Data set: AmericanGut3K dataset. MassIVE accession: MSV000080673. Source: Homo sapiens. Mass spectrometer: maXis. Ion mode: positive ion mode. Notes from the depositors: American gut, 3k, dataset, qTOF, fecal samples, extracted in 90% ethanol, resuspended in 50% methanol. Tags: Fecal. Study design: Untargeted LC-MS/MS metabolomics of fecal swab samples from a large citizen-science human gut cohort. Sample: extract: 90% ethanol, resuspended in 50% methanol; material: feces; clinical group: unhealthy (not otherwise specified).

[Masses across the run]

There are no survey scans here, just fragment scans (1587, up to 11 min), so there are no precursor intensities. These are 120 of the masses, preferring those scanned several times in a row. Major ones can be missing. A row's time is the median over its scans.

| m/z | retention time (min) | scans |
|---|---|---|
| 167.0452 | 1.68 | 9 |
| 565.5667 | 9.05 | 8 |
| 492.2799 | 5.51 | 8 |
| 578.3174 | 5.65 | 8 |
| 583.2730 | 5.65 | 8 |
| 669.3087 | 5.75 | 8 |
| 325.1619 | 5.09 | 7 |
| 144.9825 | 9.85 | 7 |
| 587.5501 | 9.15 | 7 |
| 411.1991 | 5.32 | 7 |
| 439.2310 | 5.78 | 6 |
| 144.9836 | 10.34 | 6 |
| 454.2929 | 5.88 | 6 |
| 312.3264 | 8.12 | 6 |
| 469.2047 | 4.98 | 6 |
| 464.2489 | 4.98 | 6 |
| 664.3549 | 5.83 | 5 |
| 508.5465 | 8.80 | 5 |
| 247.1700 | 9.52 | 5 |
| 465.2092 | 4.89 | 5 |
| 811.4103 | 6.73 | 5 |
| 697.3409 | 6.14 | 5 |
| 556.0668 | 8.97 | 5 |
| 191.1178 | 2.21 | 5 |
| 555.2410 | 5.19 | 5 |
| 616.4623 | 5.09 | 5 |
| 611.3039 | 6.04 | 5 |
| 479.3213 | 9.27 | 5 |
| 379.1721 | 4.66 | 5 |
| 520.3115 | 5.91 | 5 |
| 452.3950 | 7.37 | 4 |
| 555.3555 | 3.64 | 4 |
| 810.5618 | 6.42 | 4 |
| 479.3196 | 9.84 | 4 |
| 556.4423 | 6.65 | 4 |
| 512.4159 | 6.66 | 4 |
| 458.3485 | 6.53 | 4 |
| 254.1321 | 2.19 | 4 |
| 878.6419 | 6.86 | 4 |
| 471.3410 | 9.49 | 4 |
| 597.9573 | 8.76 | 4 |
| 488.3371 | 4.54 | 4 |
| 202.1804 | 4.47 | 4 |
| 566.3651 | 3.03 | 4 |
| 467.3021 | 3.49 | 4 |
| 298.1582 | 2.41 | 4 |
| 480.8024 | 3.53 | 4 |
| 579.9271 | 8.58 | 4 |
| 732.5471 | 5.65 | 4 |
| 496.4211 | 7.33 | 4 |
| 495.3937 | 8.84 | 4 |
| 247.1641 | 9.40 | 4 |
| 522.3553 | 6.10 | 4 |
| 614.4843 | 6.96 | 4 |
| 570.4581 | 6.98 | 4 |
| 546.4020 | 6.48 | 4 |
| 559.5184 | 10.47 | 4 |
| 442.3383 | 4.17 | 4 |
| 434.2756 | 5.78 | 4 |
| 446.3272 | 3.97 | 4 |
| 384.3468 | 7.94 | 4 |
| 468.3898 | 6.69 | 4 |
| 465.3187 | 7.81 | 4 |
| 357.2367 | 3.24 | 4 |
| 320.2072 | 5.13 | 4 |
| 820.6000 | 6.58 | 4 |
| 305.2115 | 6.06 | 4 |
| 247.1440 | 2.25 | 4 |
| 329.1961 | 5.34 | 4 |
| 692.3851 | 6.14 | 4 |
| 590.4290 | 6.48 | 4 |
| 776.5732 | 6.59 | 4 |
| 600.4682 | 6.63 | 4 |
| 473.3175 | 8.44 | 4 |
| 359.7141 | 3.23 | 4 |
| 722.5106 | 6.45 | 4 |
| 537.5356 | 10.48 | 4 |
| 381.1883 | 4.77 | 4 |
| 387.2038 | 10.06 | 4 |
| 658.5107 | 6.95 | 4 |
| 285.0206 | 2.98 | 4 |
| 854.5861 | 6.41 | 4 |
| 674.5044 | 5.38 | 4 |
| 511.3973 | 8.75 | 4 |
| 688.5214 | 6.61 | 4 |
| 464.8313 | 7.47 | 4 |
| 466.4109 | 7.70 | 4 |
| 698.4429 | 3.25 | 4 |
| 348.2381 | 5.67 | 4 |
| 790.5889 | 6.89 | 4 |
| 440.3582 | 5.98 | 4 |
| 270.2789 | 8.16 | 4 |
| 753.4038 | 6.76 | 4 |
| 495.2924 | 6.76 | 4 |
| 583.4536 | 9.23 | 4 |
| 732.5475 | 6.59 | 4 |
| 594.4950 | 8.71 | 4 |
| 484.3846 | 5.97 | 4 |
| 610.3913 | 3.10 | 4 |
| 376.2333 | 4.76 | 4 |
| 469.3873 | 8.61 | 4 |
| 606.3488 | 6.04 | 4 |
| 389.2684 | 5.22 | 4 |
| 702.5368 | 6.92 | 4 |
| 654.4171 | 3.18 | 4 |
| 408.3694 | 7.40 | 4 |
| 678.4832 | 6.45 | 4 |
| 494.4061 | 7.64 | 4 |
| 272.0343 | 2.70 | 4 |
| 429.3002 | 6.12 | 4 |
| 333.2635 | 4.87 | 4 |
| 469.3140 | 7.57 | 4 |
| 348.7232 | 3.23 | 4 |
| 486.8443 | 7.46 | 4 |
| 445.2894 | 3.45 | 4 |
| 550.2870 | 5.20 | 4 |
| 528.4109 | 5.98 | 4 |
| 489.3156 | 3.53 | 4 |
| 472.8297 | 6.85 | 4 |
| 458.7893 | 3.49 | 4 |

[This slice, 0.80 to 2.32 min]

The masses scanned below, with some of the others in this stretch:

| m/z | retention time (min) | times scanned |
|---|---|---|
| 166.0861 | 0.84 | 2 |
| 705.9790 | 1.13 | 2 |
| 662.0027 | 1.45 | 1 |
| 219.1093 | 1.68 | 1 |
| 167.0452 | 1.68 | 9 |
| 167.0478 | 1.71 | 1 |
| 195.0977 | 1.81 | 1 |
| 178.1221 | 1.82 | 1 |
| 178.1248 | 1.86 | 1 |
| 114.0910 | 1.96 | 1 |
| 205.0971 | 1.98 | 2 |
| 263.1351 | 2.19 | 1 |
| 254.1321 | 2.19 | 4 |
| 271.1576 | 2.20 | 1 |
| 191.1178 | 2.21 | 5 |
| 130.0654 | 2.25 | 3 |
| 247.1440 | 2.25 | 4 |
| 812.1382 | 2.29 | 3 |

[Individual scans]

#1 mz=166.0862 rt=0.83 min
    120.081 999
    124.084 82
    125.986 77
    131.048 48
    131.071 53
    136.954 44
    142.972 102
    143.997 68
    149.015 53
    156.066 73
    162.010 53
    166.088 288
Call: Precursor loses CH2O2 to 120.081. Fragment formulas: 131.048 C9H7O+, 120.081 C8H10N+. Tentatively Phenylalanine, NC(Cc1ccccc1)C(=O)O (C9H11NO2, [M+H]+).
Ranked candidates for C9H11NO2 [M+H]+:
  Phenylalanine, NC(Cc1ccccc1)C(=O)O, p=52%
  none of these, p=48%

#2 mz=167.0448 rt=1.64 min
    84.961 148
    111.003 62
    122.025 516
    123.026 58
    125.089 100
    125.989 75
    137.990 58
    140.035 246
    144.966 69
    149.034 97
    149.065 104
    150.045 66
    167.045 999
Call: Precursor loses H2O to 149.034. Tentative composition C7H7N2O3+. A better scan would help confirm this.

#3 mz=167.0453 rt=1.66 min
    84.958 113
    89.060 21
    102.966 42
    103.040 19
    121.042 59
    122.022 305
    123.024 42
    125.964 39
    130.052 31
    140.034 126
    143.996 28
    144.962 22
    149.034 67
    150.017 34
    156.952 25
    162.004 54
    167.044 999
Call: Precursor loses H2O to 149.034, HCN to 140.034. Tentative composition C7H7N2O3+. A better scan would help confirm this.

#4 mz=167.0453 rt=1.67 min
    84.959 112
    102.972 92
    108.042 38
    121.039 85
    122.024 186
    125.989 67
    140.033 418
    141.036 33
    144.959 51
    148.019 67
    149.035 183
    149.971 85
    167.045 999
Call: Precursor loses H2O to 149.035, CH3NO to 122.024, CH2O2 to 121.039. Tentative composition C7H7N2O3+. The call may need more than this one scan.

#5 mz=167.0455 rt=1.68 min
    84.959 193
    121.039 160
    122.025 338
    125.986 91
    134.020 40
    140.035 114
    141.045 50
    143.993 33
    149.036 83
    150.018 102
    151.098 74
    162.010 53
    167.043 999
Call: Precursor loses NH3 to 150.018, HCN to 140.035, CH3NO to 122.025, CH2O2 to 121.039. Tentative composition C7H7N2O3+. The call may need more than this one scan.

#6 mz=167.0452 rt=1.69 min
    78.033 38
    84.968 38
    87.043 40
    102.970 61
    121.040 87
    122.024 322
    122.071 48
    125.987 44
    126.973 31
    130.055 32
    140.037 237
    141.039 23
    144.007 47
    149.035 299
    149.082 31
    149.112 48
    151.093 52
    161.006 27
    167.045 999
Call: Precursor loses H2O to 149.035, CH3NO to 122.024, CH2O2 to 121.040. Tentative composition C7H7N2O3+. The call may need more than this one scan.
Ranked candidates for C7H6N2O3 [M+H]+:
  6-carbamoylpyridine-2-carboxylic acid, NC(=O)c1cccc(C(=O)O)n1, p=50%
  none of these, p=50%

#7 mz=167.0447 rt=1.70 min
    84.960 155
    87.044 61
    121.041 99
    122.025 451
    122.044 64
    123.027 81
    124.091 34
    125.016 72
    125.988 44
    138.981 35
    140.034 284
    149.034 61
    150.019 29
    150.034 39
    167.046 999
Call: Precursor loses H2O to 149.034, HCN to 140.034. Tentative composition C7H7N2O3+. The call may need more than this one scan.

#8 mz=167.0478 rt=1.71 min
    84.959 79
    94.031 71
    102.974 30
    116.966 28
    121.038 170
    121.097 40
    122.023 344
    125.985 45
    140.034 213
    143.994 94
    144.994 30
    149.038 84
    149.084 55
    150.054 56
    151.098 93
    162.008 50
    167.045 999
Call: Precursor loses H2O to 149.038. Formula: undetermined. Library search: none.

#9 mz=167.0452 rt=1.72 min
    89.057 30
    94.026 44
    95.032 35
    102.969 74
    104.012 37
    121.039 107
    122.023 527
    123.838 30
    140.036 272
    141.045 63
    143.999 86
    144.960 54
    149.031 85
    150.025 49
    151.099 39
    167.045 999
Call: Precursor loses CH3NO to 122.023, CH2O2 to 121.039. Tentative composition C7H7N2O3+. The call may need more than this one scan.

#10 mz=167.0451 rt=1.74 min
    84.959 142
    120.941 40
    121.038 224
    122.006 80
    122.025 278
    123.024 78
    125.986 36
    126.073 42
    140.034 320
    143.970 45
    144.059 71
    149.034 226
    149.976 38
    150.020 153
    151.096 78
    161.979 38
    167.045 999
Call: Precursor loses H2O to 149.034, HCN to 140.034. Tentative composition C7H7N2O3+. The call may need more than this one scan.

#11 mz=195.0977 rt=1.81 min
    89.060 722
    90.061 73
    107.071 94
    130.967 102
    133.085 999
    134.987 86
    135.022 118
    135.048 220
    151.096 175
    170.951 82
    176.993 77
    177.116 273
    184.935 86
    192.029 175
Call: Small ions: 107.071 C4H11O3+, 89.060 C4H9O2+. Formula: undetermined. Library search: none.

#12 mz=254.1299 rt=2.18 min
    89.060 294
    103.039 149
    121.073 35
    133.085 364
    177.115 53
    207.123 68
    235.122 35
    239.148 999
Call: Formula: undetermined. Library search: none.

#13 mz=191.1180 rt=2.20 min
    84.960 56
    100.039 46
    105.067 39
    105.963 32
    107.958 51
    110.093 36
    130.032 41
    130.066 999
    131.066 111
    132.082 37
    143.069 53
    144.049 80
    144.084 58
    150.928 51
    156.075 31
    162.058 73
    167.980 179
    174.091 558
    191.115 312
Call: Precursor loses NH3 to 174.091. Tentatively Tryptophanol, NC(CO)Cc1c[nH]c2ccccc12 (C11H14N2O, [M+H]+). Likely class: Indoles and derivatives. A better scan would help confirm this.
Ranked candidates for C11H14N2O [M+H]+:
  Tryptophanol, NC(CO)Cc1c[nH]c2ccccc12, p=56%
  none of these, p=44%

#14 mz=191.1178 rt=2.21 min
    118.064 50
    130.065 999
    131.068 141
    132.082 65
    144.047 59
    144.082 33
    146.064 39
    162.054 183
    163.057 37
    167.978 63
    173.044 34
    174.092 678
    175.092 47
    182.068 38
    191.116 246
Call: The ion is C11H15N2O+. A better scan would help confirm this.

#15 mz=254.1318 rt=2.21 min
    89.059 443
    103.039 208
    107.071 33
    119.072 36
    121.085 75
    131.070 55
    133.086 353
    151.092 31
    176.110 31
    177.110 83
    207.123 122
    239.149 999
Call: Formula: undetermined. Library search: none.

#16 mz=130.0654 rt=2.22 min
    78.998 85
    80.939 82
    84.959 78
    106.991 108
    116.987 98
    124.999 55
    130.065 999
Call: Tentative composition C9H8N+. May be an in-source fragment.

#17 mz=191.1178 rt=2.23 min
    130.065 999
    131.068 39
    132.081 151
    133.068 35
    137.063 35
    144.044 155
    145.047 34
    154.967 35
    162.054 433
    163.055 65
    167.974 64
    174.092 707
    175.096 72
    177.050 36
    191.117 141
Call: The ion is C11H15N2O+. A better scan would help confirm this.

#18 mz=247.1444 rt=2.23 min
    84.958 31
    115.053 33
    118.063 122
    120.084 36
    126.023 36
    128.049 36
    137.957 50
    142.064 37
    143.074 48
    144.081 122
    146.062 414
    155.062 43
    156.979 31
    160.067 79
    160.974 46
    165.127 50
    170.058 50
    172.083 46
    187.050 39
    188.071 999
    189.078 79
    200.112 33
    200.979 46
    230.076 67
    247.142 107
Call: Precursor loses C3H9N to 188.071. The ion is C14H19N2O2+. Likely class: Carboxylic acids and derivatives. A better scan would help confirm this.

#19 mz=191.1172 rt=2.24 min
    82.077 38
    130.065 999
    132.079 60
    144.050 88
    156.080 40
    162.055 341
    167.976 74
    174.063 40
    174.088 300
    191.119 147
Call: Tentatively Tryptophanol, NC(CO)Cc1c[nH]c2ccccc12 (C11H14N2O, [M+H]+). Likely class: Indoles and derivatives. A better scan would help confirm this.
Ranked candidates for C11H14N2O [M+H]+:
  Tryptophanol, NC(CO)Cc1c[nH]c2ccccc12, p=68%
  none of these, p=32%

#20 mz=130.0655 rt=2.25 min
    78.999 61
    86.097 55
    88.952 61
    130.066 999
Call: Tentative composition C9H8N+. May be an in-source fragment.

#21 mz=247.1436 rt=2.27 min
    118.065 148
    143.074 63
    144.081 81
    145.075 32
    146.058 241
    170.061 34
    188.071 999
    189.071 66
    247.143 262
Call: Precursor loses C3H9N to 188.071. The ion is C14H19N2O2+. A better scan would help confirm this.

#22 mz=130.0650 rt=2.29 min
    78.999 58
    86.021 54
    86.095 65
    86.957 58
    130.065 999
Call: Tentative composition C9H8N+.

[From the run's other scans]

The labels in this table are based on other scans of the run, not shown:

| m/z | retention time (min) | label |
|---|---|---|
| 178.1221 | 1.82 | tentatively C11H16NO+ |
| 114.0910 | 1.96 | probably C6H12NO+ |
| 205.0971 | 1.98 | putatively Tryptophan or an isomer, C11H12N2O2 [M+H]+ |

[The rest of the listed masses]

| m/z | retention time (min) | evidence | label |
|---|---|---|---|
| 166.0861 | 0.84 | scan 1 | tentatively Phenylalanine, C9H11NO2 [M+H]+ |
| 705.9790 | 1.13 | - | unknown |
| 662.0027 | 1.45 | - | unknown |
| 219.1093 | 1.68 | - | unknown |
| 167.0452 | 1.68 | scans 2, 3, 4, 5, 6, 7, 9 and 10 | tentatively C7H7N2O3+ |
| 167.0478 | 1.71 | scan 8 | unknown |
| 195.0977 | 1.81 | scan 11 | unknown |
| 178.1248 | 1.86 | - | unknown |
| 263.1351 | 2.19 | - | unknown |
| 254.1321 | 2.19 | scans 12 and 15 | unknown |
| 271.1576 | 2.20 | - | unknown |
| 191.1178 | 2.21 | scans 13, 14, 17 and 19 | tentatively Tryptophanol, C11H14N2O [M+H]+ |
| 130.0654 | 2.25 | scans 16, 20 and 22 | tentatively C9H8N+ |
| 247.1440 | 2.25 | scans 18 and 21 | probably C14H19N2O2+ |
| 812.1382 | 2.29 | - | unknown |